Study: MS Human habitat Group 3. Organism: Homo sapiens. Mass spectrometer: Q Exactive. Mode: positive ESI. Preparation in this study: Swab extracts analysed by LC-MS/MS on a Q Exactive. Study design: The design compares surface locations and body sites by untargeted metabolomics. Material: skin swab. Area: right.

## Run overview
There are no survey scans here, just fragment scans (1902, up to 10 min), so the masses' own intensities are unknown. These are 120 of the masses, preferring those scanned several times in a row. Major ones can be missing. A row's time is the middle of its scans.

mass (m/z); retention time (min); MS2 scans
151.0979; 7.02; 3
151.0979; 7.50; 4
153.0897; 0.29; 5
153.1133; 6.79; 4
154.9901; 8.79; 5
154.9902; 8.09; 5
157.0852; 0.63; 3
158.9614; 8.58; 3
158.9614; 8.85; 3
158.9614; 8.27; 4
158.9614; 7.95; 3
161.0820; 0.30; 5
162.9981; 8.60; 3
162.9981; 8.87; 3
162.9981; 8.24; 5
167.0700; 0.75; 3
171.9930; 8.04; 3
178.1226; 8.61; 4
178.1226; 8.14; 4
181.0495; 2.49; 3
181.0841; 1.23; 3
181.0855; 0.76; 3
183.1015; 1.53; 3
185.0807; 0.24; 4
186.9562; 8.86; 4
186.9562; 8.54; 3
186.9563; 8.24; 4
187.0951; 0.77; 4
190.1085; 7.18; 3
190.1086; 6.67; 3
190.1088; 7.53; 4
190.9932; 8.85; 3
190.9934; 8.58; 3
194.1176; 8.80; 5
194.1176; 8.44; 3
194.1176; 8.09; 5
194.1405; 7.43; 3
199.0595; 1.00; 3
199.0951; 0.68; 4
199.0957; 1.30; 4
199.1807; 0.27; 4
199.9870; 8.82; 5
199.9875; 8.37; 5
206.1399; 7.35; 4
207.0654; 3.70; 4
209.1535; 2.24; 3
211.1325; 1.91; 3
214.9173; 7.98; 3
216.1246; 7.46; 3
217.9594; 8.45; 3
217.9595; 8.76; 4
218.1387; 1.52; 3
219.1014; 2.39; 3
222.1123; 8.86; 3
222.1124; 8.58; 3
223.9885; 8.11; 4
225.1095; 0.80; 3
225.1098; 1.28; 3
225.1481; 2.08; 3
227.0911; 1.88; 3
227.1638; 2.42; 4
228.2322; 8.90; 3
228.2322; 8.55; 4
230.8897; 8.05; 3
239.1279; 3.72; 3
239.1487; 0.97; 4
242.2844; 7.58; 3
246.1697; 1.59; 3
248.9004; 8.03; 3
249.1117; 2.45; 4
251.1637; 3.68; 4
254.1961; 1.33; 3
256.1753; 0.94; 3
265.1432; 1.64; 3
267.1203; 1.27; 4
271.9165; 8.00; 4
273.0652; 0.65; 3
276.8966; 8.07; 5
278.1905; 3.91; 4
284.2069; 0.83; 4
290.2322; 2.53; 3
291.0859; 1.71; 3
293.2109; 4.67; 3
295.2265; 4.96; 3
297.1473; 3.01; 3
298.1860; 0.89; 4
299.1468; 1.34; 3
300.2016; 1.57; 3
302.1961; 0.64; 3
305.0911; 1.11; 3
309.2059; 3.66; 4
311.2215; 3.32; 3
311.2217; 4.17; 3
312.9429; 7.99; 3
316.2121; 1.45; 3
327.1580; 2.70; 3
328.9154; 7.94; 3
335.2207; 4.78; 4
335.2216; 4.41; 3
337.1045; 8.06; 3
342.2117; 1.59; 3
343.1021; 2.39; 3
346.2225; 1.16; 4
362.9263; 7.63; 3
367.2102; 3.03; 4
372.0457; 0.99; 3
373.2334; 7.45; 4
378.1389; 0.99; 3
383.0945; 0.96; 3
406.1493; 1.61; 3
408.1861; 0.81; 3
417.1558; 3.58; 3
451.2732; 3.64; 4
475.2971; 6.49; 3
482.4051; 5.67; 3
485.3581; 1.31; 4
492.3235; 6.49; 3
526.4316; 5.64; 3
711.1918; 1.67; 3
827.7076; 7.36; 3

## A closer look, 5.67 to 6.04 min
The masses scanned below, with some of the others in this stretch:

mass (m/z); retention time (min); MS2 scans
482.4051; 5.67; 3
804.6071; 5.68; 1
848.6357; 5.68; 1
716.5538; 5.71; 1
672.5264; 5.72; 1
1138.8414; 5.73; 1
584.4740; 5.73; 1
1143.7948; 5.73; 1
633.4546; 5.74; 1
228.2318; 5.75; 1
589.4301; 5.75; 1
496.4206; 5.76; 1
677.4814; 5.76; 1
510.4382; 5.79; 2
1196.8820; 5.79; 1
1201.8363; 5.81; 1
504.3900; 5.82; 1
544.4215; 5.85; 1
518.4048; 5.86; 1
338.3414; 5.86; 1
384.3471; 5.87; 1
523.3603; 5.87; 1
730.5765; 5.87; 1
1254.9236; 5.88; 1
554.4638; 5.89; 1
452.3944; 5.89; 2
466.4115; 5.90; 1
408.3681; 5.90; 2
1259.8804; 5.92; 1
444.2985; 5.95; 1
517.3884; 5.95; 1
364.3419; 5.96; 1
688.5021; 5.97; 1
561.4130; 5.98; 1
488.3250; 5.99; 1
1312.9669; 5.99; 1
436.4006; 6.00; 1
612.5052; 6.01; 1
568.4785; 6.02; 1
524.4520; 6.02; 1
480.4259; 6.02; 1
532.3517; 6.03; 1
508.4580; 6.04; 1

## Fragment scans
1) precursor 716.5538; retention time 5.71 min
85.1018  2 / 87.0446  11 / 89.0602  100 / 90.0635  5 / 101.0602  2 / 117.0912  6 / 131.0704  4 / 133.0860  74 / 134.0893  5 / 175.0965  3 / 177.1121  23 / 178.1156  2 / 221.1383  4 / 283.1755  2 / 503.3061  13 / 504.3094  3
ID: Tentatively CCCCCCCCCCCCCCOCCOCCOCCOCCOCCOCCOCCOCCOCCOCCOCCO or a related isomer (C36H74O12, [M+NH4]+). Estimated probability 0.67.
Fragment ions:
  503.3061 = C22H47O12+
  221.1383 = C10H21O5+
  177.1121 = C8H17O4+
  131.0704 = C6H11O3+
  117.0912 = C6H13O2+
  89.0602 = C4H9O2+
  87.0446 = C4H7O2+

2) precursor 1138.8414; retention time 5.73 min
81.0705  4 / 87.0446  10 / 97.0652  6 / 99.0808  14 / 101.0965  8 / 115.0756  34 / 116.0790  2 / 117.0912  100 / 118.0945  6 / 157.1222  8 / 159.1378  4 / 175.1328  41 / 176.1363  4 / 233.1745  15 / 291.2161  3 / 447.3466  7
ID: [M+NH4]+ of C57H116O20; best candidate, uncertain: CC(O)COC(C)COC(C)COC(C)COC(C)COC(C)COC(C)COC(C)COC(C)COC(C)COC(C)COC(C)COC(C)COC(C)COC(C)COC(C)COC(C)COC(C)COC(C)CO. Estimated probability 0.62.
Chance of each structure for C57H116O20 [M+NH4]+:
  CC(O)COC(C)COC(C)COC(C)COC(C)COC(C)COC(C)COC(C)COC(C)COC(C)COC(C)COC(C)COC(C)COC(C)COC(C)COC(C)COC(C)COC(C)COC(C)CO, p=62%
  other, p=38%
Fragment ions:
  447.3466 = C28H47O4+
  233.1745 = C12H25O4+
  175.1328 = C9H19O3+
  159.1378 = C9H19O2+
  157.1222 = C9H17O2+
  117.0912 = C6H13O2+
  115.0756 = C6H11O2+
  101.0965 = C6H13O+
  99.0808 = C6H11O+
  97.0652 = C6H9O+
  87.0446 = C4H7O2+
  81.0705 = C6H9+

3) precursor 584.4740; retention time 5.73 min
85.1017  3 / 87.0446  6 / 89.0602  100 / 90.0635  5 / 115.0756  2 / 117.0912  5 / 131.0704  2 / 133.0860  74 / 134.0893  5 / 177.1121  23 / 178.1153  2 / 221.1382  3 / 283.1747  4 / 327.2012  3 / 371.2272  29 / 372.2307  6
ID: Tentatively CCCCCCCCCCCCCCOCCOCCOCCOCCOCCOCCOCCOCCO or a related isomer (C30H62O9, [M+NH4]+). Estimated probability 0.63.
Fragment ions:
  371.2272 = C16H35O9+
  177.1121 = C8H17O4+
  117.0912 = C6H13O2+
  89.0602 = C4H9O2+
  87.0446 = C4H7O2+

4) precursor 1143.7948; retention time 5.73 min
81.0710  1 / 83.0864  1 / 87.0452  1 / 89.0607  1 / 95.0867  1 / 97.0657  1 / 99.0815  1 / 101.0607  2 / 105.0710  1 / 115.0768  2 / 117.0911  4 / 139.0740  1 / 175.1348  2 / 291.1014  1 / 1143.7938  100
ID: Comes out with scan 2, and the two masses fit one molecule, C57H116O20, as [M+NH4]+ there and [M+Na]+ here. [M+Na]+ of C57H116O20; best candidate, uncertain: CC(O)COC(C)COC(C)COC(C)COC(C)COC(C)COC(C)COC(C)COC(C)COC(C)COC(C)COC(C)COC(C)COC(C)COC(C)COC(C)COC(C)COC(C)COC(C)CO. Another ion of the same compound would help confirm this. Estimated probability 0.57.
Fragment ions:
  1143.7938 = C57H116NaO20+ precursor
  291.1014 = C19H15O3+
  139.0740 = C6H12NaO2+
  117.0911 = C6H13O2+
  101.0607 = C5H9O2+
  99.0815 = C6H11O+
  97.0657 = C6H9O+
  89.0607 = C4H9O2+
  83.0864 = C6H11+

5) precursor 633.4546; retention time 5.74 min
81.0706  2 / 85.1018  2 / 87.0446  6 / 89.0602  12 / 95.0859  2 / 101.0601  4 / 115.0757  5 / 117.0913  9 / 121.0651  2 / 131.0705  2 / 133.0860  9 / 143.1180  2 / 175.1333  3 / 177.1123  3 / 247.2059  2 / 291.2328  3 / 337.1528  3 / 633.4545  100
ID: Likely formula C32H66O10 ([M+Na]+, ion C32H66NaO10+). Another ion of the same compound would help confirm this. Estimated probability 0.87.
Fragment ions:
  633.4545 = C32H66NaO10+ precursor
  291.2328 = C19H31O2+
  247.2059 = C17H27O+
  177.1123 = C8H17O4+
  175.1333 = C9H19O3+
  131.0705 = C6H11O3+
  121.0651 = C8H9O+
  117.0913 = C6H13O2+
  115.0757 = C6H11O2+
  101.0601 = C5H9O2+
  95.0859 = C7H11+
  89.0602 = C4H9O2+
  87.0446 = C4H7O2+
  85.1018 = C6H13+
  81.0706 = C6H9+

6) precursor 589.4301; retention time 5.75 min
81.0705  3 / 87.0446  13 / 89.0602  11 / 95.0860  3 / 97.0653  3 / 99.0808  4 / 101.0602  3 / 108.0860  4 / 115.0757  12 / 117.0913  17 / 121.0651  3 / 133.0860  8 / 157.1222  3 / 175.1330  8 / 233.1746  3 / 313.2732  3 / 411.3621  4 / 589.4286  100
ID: Elutes with scan 3, and the two masses fit one molecule, C30H62O9, as [M+NH4]+ there and [M+Na]+ here. That would make the ion C30H62NaO9+.
Fragment ions:
  589.4286 = C30H62NaO9+ precursor
  313.2732 = C19H37O3+
  233.1746 = C12H25O4+
  175.1330 = C9H19O3+
  157.1222 = C9H17O2+
  121.0651 = C8H9O+
  117.0913 = C6H13O2+
  115.0757 = C6H11O2+
  101.0602 = C5H9O2+
  99.0808 = C6H11O+
  97.0653 = C6H9O+
  95.0860 = C7H11+
  89.0602 = C4H9O2+
  87.0446 = C4H7O2+
  81.0705 = C6H9+

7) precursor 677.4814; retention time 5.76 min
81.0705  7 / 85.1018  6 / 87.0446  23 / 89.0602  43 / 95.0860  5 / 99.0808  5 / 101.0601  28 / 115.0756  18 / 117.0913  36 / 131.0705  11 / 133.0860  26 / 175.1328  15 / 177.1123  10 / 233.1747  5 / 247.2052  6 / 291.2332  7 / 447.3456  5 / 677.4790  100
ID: Tentative composition C34H70NaO11+. Another ion of the same compound would help confirm this. Estimated probability 0.68.
Fragment ions:
  677.4790 = C34H70NaO11+ precursor
  291.2332 = C19H31O2+
  247.2052 = C17H27O+
  233.1747 = C12H25O4+
  177.1123 = C8H17O4+
  175.1328 = C9H19O3+
  131.0705 = C6H11O3+
  117.0913 = C6H13O2+
  115.0756 = C6H11O2+
  101.0601 = C5H9O2+
  99.0808 = C6H11O+
  95.0860 = C7H11+
  89.0602 = C4H9O2+
  87.0446 = C4H7O2+
  85.1018 = C6H13+
  81.0705 = C6H9+

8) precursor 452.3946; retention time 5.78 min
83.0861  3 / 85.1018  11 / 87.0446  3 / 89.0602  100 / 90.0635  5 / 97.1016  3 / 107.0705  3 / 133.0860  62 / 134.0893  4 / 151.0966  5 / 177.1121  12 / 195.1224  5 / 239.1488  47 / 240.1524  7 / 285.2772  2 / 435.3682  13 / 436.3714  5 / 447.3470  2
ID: [M+NH4]+ of C24H50O6; probably CCCCCCCCCCCCCCOCCOCCOCCOCCOCCO or a near isomer. Estimated probability 0.73.
Fragment ions:
  435.3682 = C24H51O6+ (NH3 lost)
  239.1488 = C10H23O6+
  195.1224 = C8H19O5+
  151.0966 = C6H15O4+
  85.1018 = C6H13+

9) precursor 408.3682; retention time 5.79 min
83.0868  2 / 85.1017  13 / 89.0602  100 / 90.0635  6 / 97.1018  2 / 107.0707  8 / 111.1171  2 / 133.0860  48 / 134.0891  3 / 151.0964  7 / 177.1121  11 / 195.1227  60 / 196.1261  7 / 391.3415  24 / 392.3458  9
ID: Tentatively 2-[2-[2-(2-tetradecoxyethoxy)ethoxy]ethoxy]ethanol, CCCCCCCCCCCCCCOCCOCCOCCOCCO or a related isomer (C22H46O5, [M+NH4]+). Estimated probability 0.69. Likely class: Organooxygen compounds.
Fragment ions:
  391.3415 = C22H47O5+ (NH3 lost)
  195.1227 = C8H19O5+
  151.0964 = C6H15O4+
  107.0707 = C4H11O3+
  85.1017 = C6H13+

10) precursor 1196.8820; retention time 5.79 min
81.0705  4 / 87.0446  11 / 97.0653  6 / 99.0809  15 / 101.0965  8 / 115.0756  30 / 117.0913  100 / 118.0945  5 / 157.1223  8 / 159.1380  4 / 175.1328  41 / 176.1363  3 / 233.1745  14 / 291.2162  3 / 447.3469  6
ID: Likely formula C60H122O21 ([M+NH4]+, ion C60H126NO21+). Estimated probability 0.79.
Chance of each structure for C60H122O21 [M+NH4]+:
  CC(O)COC(C)COC(C)COC(C)COC(C)COC(C)COC(C)COC(C)COC(C)COC(C)COC(C)COC(C)COC(C)COC(C)COC(C)COC(C)COC(C)COC(C)COC(C)COC(C)CO, p=48%
  other, p=52%
Fragment ions:
  447.3469 = C28H47O4+
  233.1745 = C12H25O4+
  175.1328 = C9H19O3+
  159.1380 = C9H19O2+
  157.1223 = C9H17O2+
  117.0913 = C6H13O2+
  115.0756 = C6H11O2+
  101.0965 = C6H13O+
  99.0809 = C6H11O+
  97.0653 = C6H9O+
  87.0446 = C4H7O2+
  81.0705 = C6H9+

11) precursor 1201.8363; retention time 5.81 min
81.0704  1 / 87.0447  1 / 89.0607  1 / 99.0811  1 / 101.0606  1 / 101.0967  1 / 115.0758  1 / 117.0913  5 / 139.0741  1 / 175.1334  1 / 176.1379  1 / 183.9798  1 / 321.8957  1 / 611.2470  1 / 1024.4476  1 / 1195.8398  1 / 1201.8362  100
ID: Comes out with scan 10, and together they fit one molecule, C60H122O21, as [M+NH4]+ there and [M+Na]+ here. The ion is then C60H122NaO21+.
Fragment ions:
  1201.8362 = C60H122NaO21+ precursor
  175.1334 = C9H19O3+
  139.0741 = C6H12NaO2+
  117.0913 = C6H13O2+
  115.0758 = C6H11O2+
  101.0967 = C6H13O+
  101.0606 = C5H9O2+
  99.0811 = C6H11O+
  89.0607 = C4H9O2+
  87.0447 = C4H7O2+
  81.0704 = C6H9+

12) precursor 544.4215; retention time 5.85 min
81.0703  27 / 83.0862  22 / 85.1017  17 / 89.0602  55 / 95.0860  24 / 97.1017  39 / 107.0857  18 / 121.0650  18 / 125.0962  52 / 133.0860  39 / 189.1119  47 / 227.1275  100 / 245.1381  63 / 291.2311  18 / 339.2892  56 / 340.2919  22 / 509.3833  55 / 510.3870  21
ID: Tentative composition C30H58NO7+.
Fragment ions:
  509.3833 = C30H53O6+ (H2O + NH3 lost)
  339.2892 = C21H39O3+
  291.2311 = C19H31O2+
  245.1381 = C12H21O5+
  227.1275 = C12H19O4+
  189.1119 = C9H17O4+
  125.0962 = C8H13O+
  121.0650 = C8H9O+
  107.0857 = C8H11+
  97.1017 = C7H13+
  95.0860 = C7H11+
  85.1017 = C6H13+
  83.0862 = C6H11+
  81.0703 = C6H9+

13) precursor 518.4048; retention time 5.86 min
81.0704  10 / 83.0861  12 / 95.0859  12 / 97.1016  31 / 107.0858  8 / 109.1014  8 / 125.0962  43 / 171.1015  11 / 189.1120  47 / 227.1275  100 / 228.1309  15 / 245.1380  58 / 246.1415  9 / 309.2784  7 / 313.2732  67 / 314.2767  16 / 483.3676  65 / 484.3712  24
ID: Tentative composition C28H56NO7+.
Fragment ions:
  483.3676 = C28H51O6+ (H2O + NH3 lost)
  313.2732 = C19H37O3+
  309.2784 = C20H37O2+
  245.1380 = C12H21O5+
  227.1275 = C12H19O4+
  189.1120 = C9H17O4+
  171.1015 = C9H15O3+
  125.0962 = C8H13O+
  109.1014 = C8H13+
  107.0858 = C8H11+
  97.1016 = C7H13+
  95.0859 = C7H11+
  83.0861 = C6H11+
  81.0704 = C6H9+

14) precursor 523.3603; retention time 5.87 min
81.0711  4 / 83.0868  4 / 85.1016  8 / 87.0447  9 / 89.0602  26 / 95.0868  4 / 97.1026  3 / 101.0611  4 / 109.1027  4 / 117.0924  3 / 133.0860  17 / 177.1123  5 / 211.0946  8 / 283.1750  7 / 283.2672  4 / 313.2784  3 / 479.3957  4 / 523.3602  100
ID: Tentative composition C28H52NaO7+.
Fragment ions:
  523.3602 = C28H52NaO7+ precursor
  283.1750 = C12H27O7+
  211.0946 = C9H16NaO4+
  87.0447 = C4H7O2+
  85.1016 = C6H13+

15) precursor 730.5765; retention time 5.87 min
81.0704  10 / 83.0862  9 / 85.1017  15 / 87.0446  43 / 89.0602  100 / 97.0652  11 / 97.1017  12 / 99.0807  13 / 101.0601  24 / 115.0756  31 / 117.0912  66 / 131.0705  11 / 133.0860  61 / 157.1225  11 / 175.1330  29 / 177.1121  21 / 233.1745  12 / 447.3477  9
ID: By mass alone: 157.1225 C9H17O2+, 131.0705 C6H11O3+, 117.0912 C6H13O2+, 115.0756 C6H11O2+, 101.0601 C5H9O2+, 99.0807 C6H11O+, 97.1017 C7H13+, 97.0652 C6H9O+, 89.0602 C4H9O2+, 87.0446 C4H7O2+, 85.1017 C6H13+, 83.0862 C6H11+, 81.0704 C6H9+. Formula: undetermined. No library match.

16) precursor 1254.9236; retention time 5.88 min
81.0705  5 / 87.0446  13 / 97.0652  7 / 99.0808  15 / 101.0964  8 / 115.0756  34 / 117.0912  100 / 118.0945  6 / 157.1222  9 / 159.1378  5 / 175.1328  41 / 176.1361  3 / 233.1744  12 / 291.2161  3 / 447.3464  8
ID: Likely CC(O)COC(C)COC(C)COC(C)COC(C)COC(C)COC(C)COC(C)COC(C)COC(C)COC(C)COC(C)COC(C)COC(C)COC(C)COC(C)COC(C)COC(C)COC(C)COC(C)COC(C)CO (C63H128O22, [M+NH4]+). Estimated probability 0.76.
Chance of each structure for C63H128O22 [M+NH4]+:
  CC(O)COC(C)COC(C)COC(C)COC(C)COC(C)COC(C)COC(C)COC(C)COC(C)COC(C)COC(C)COC(C)COC(C)COC(C)COC(C)COC(C)COC(C)COC(C)COC(C)COC(C)CO, p=76%
  other, p=24%
Fragment ions:
  447.3464 = C28H47O4+
  233.1744 = C12H25O4+
  175.1328 = C9H19O3+
  159.1378 = C9H19O2+
  157.1222 = C9H17O2+
  117.0912 = C6H13O2+
  115.0756 = C6H11O2+
  101.0964 = C6H13O+
  99.0808 = C6H11O+
  97.0652 = C6H9O+
  87.0446 = C4H7O2+
  81.0705 = C6H9+

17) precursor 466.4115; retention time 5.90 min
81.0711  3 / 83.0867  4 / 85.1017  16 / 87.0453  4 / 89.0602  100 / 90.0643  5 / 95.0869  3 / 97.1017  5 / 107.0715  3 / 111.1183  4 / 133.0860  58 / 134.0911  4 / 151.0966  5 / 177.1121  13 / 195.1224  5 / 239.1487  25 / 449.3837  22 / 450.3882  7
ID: Tentatively CCCCCCCCCCCCCCCOCCOCCOCCOCCOCCO or a related isomer (C25H52O6, [M+NH4]+). Estimated probability 0.54.
Fragment ions:
  449.3837 = C25H53O6+ (NH3 lost)
  239.1487 = C10H23O6+
  195.1224 = C8H19O5+
  151.0966 = C6H15O4+
  97.1017 = C7H13+
  85.1017 = C6H13+

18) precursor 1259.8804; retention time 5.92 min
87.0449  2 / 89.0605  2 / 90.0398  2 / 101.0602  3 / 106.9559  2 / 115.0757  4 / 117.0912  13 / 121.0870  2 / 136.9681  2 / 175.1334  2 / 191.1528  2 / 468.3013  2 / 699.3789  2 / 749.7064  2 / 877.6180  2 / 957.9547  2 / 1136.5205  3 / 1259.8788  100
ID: Comes out with scan 16, and the two masses fit one molecule, C63H128O22, as [M+NH4]+ there and [M+Na]+ here. Likely CC(O)COC(C)COC(C)COC(C)COC(C)COC(C)COC(C)COC(C)COC(C)COC(C)COC(C)COC(C)COC(C)COC(C)COC(C)COC(C)COC(C)COC(C)COC(C)COC(C)COC(C)CO (C63H128O22, [M+Na]+). Another ion of the same compound would help confirm this. Estimated probability 0.72.
Fragment ions:
  1259.8788 = C63H128NaO22+ precursor
  175.1334 = C9H19O3+
  121.0870 = C5H13O3+
  117.0912 = C6H13O2+
  115.0757 = C6H11O2+
  101.0602 = C5H9O2+
  89.0605 = C4H9O2+ (*COC(C)CO)
  87.0449 = C4H7O2+

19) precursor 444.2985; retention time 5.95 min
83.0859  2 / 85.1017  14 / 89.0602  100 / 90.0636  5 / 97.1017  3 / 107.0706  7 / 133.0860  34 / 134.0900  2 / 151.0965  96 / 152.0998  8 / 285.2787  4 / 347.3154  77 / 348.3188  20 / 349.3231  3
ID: [M+NH4]+ of C20H42O7S; probably 2-[2-(2-tetradecoxyethoxy)ethoxy]ethyl hydrogen sulfate, CCCCCCCCCCCCCCOCCOCCOCCOS(=O)(=O)O or a near isomer. Estimated probability 0.72.
Fragment ions:
  347.3154 = C20H43O4+ (H3NO3S lost)
  151.0965 = C6H15O4+
  107.0706 = C4H11O3+
  89.0602 = C4H9O2+
  85.1017 = C6H13+

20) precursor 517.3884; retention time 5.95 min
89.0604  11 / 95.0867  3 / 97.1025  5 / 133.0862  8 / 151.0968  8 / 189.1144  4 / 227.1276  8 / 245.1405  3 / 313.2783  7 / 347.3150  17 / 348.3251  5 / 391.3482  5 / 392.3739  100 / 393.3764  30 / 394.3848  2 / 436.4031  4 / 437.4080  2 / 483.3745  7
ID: By mass alone: 89.0604 C4H9O2+. Formula: undetermined. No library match.

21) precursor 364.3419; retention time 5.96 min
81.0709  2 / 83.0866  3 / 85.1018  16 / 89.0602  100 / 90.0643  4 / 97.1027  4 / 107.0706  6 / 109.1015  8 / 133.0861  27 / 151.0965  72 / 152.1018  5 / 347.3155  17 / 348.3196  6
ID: Tentatively 2-[2-(2-tetradecoxyethoxy)ethoxy]ethanol, CCCCCCCCCCCCCCOCCOCCOCCO or a related isomer (C20H42O4, [M+NH4]+). Estimated probability 0.61.
Fragment ions:
  347.3155 = C20H43O4+ (NH3 lost)
  151.0965 = C6H15O4+
  109.1015 = C8H13+
  107.0706 = C4H11O3+
  85.1018 = C6H13+

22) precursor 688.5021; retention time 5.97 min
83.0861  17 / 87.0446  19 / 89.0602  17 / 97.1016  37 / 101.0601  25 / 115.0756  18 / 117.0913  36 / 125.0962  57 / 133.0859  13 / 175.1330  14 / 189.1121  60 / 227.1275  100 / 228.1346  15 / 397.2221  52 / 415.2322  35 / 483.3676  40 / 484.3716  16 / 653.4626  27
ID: Tentative composition C37H70NO10+.
Fragment ions:
  653.4626 = C37H65O9+ (H2O + NH3 lost)
  483.3676 = C28H51O6+
  415.2322 = C21H35O8+
  227.1275 = C12H19O4+
  189.1121 = C9H17O4+
  175.1330 = C9H19O3+
  125.0962 = C8H13O+
  117.0913 = C6H13O2+
  115.0756 = C6H11O2+
  101.0601 = C5H9O2+
  97.1016 = C7H13+
  87.0446 = C4H7O2+
  83.0861 = C6H11+

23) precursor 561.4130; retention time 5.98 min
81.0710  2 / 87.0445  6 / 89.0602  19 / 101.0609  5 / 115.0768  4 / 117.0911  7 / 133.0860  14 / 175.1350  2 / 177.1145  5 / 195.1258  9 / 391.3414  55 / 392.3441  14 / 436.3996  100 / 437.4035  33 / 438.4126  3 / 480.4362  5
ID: By mass alone: 117.0911 C6H13O2+, 89.0602 C4H9O2+, 87.0445 C4H7O2+. Formula: undetermined. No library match.

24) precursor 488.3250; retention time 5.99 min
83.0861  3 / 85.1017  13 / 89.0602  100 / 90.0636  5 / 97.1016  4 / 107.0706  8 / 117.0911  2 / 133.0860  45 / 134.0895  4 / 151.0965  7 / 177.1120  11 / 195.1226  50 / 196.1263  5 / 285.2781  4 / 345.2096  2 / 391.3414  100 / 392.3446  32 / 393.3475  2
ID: [M+NH4]+ of C22H46O8S; probably CCCCCCCCCCCCCCOCCOCCOCCOCCOS(=O)(=O)O or a near isomer. Estimated probability 0.73.
Fragment ions:
  391.3414 = C22H47O5+ (H3NO3S lost)
  195.1226 = C8H19O5+
  177.1120 = C8H17O4+
  151.0965 = C6H15O4+
  107.0706 = C4H11O3+
  89.0602 = C4H9O2+
  85.1017 = C6H13+

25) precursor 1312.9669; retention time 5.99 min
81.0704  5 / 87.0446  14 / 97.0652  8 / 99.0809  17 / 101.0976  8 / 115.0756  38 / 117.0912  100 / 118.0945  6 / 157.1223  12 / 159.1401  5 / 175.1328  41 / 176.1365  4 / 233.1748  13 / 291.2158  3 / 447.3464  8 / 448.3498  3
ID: [M+NH4]+ of C66H134O23; best candidate, uncertain: CC(O)COC(C)COC(C)COC(C)COC(C)COC(C)COC(C)COC(C)COC(C)COC(C)COC(C)COC(C)COC(C)COC(C)COC(C)COC(C)COC(C)COC(C)COC(C)COC(C)COC(C)COC(C)CO. Estimated probability 0.64.
Chance of each structure for C66H134O23 [M+NH4]+:
  CC(O)COC(C)COC(C)COC(C)COC(C)COC(C)COC(C)COC(C)COC(C)COC(C)COC(C)COC(C)COC(C)COC(C)COC(C)COC(C)COC(C)COC(C)COC(C)COC(C)COC(C)COC(C)CO, p=64%
  other, p=36%
Fragment ions:
  447.3464 = C28H47O4+
  233.1748 = C12H25O4+
  175.1328 = C9H19O3+
  157.1223 = C9H17O2+
  117.0912 = C6H13O2+
  115.0756 = C6H11O2+
  99.0809 = C6H11O+
  97.0652 = C6H9O+
  87.0446 = C4H7O2+
  81.0704 = C6H9+

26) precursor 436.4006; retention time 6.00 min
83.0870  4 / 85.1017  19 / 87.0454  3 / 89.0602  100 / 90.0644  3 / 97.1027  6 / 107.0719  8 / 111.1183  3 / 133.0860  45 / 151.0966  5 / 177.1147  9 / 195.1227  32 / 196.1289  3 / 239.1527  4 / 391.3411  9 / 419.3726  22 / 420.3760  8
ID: Tentatively 2-[2-[2-(2-hexadecoxyethoxy)ethoxy]ethoxy]ethanol, CCCCCCCCCCCCCCCCOCCOCCOCCOCCO or a related isomer (C24H50O5, [M+NH4]+). Estimated probability 0.50.
Fragment ions:
  419.3726 = C24H51O5+ (NH3 lost)
  391.3411 = C22H47O5+ (C2H7N lost)
  195.1227 = C8H19O5+
  151.0966 = C6H15O4+
  85.1017 = C6H13+

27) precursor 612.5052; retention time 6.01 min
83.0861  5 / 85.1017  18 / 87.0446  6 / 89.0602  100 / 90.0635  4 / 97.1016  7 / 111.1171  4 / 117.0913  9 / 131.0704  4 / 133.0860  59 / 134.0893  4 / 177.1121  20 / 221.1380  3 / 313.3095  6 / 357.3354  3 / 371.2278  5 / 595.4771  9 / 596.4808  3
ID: Tentatively CCCCCCCCCCCCCCCCOCCOCCOCCOCCOCCOCCOCCOCCO or a related isomer (C32H66O9, [M+NH4]+). Estimated probability 0.54.
Fragment ions:
  595.4771 = C32H67O9+ (NH3 lost)
  371.2278 = C16H35O9+
  313.3095 = C20H41O2+
  117.0913 = C6H13O2+
  97.1016 = C7H13+
  87.0446 = C4H7O2+
  85.1017 = C6H13+
  83.0861 = C6H11+

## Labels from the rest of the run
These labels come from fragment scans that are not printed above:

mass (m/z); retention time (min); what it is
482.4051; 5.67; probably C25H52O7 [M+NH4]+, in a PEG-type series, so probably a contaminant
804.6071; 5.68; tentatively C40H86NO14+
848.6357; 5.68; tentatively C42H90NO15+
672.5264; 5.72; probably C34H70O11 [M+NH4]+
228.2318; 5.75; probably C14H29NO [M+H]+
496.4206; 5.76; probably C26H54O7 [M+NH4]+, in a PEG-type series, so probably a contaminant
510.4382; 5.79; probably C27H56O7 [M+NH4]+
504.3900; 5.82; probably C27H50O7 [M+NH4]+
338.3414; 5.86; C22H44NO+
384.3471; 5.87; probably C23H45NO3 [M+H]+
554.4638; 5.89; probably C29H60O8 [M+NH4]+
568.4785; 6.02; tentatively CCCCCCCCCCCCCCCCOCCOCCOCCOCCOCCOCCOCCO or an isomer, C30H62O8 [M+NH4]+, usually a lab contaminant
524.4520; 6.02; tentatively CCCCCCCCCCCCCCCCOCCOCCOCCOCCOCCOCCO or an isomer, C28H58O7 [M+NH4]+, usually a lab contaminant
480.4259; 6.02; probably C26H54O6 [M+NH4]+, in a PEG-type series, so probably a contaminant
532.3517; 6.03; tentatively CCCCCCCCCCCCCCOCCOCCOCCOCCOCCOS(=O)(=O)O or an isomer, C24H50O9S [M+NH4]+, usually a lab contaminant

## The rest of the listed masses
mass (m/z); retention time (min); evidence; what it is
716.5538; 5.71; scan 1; tentatively CCCCCCCCCCCCCCOCCOCCOCCOCCOCCOCCOCCOCCOCCOCCOCCO or an isomer, C36H74O12 [M+NH4]+, usually a lab contaminant
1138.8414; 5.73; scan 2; tentatively CC(O)COC(C)COC(C)COC(C)COC(C)COC(C)COC(C)COC(C)COC(C)COC(C)COC(C)COC(C)COC(C)COC(C)COC(C)COC(C)COC(C)COC(C)COC(C)CO, C57H116O20 [M+NH4]+, usually a lab contaminant
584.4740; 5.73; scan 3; tentatively CCCCCCCCCCCCCCOCCOCCOCCOCCOCCOCCOCCOCCO or an isomer, C30H62O9 [M+NH4]+, usually a lab contaminant
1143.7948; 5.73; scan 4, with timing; probably [M+Na]+ of the molecule that gives 1138.8414 (C57H116O20), usually a lab contaminant
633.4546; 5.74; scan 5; probably C32H66O10 [M+Na]+
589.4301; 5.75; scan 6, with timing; probably [M+Na]+ of the molecule that gives 584.4740 (tentatively CCCCCCCCCCCCCCOCCOCCOCCOCCOCCOCCOCCOCCO or an isomer), usually a lab contaminant
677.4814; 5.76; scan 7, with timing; probably [M+Na]+ of the molecule that gives 672.5264 (C34H70O11)
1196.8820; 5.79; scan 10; probably C60H122O21 [M+NH4]+
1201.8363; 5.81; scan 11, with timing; probably [M+Na]+ of the molecule that gives 1196.8820 (C60H122O21)
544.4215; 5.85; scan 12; tentatively C30H58NO7+
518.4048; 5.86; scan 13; tentatively C28H56NO7+
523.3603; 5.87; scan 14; tentatively C28H52NaO7+
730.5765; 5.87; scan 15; no label
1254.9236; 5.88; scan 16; likely CC(O)COC(C)COC(C)COC(C)COC(C)COC(C)COC(C)COC(C)COC(C)COC(C)COC(C)COC(C)COC(C)COC(C)COC(C)COC(C)COC(C)COC(C)COC(C)COC(C)COC(C)CO, C63H128O22 [M+NH4]+, usually a lab contaminant
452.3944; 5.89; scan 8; likely CCCCCCCCCCCCCCOCCOCCOCCOCCOCCO or an isomer, C24H50O6 [M+NH4]+, usually a lab contaminant
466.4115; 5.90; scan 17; tentatively CCCCCCCCCCCCCCCOCCOCCOCCOCCOCCO or an isomer, C25H52O6 [M+NH4]+, usually a lab contaminant
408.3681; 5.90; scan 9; tentatively 2-[2-[2-(2-tetradecoxyethoxy)ethoxy]ethoxy]ethanol or an isomer, C22H46O5 [M+NH4]+, usually a lab contaminant
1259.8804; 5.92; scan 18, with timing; probably [M+Na]+ of the molecule that gives 1254.9236 (C63H128O22), usually a lab contaminant
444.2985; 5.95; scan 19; likely 2-[2-(2-tetradecoxyethoxy)ethoxy]ethyl hydrogen sulfate or an isomer, C20H42O7S [M+NH4]+, usually a lab contaminant
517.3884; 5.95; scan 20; no label
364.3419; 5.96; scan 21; tentatively 2-[2-(2-tetradecoxyethoxy)ethoxy]ethanol or an isomer, C20H42O4 [M+NH4]+, usually a lab contaminant
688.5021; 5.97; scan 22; tentatively C37H70NO10+
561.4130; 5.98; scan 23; no label
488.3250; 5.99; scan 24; likely CCCCCCCCCCCCCCOCCOCCOCCOCCOS(=O)(=O)O or an isomer, C22H46O8S [M+NH4]+, usually a lab contaminant
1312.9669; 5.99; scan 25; tentatively CC(O)COC(C)COC(C)COC(C)COC(C)COC(C)COC(C)COC(C)COC(C)COC(C)COC(C)COC(C)COC(C)COC(C)COC(C)COC(C)COC(C)COC(C)COC(C)COC(C)COC(C)COC(C)CO, C66H134O23 [M+NH4]+, usually a lab contaminant
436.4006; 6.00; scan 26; tentatively 2-[2-[2-(2-hexadecoxyethoxy)ethoxy]ethoxy]ethanol or an isomer, C24H50O5 [M+NH4]+, usually a lab contaminant
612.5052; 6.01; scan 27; tentatively CCCCCCCCCCCCCCCCOCCOCCOCCOCCOCCOCCOCCOCCO or an isomer, C32H66O9 [M+NH4]+, usually a lab contaminant
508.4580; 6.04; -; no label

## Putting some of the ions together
- At 5.72 min, 2 masses probably come from one molecule, C34H70O11: 672.5264 [M+NH4]+ and 677.4814 [M+Na]+.
- At 5.73 min, 2 masses probably come from one molecule, tentatively CC(O)COC(C)COC(C)COC(C)COC(C)COC(C)COC(C)COC(C)COC(C)COC(C)COC(C)COC(C)COC(C)COC(C)COC(C)COC(C)COC(C)COC(C)COC(C)CO (C57H116O20), usually a lab contaminant: 1138.8414 [M+NH4]+ and 1143.7948 [M+Na]+.
- At 5.73 min, 2 masses probably come from one molecule, tentatively CCCCCCCCCCCCCCOCCOCCOCCOCCOCCOCCOCCOCCO or an isomer (C30H62O9), usually a lab contaminant: 584.4740 [M+NH4]+ and 589.4301 [M+Na]+.
- At 5.79 min, 2 masses probably come from one molecule, C60H122O21: 1196.8820 [M+NH4]+ and 1201.8363 [M+Na]+.
- At 5.88 min, 2 masses probably come from one molecule, likely CC(O)COC(C)COC(C)COC(C)COC(C)COC(C)COC(C)COC(C)COC(C)COC(C)COC(C)COC(C)COC(C)COC(C)COC(C)COC(C)COC(C)COC(C)COC(C)COC(C)COC(C)CO (C63H128O22), usually a lab contaminant: 1254.9236 [M+NH4]+ and 1259.8804 [M+Na]+.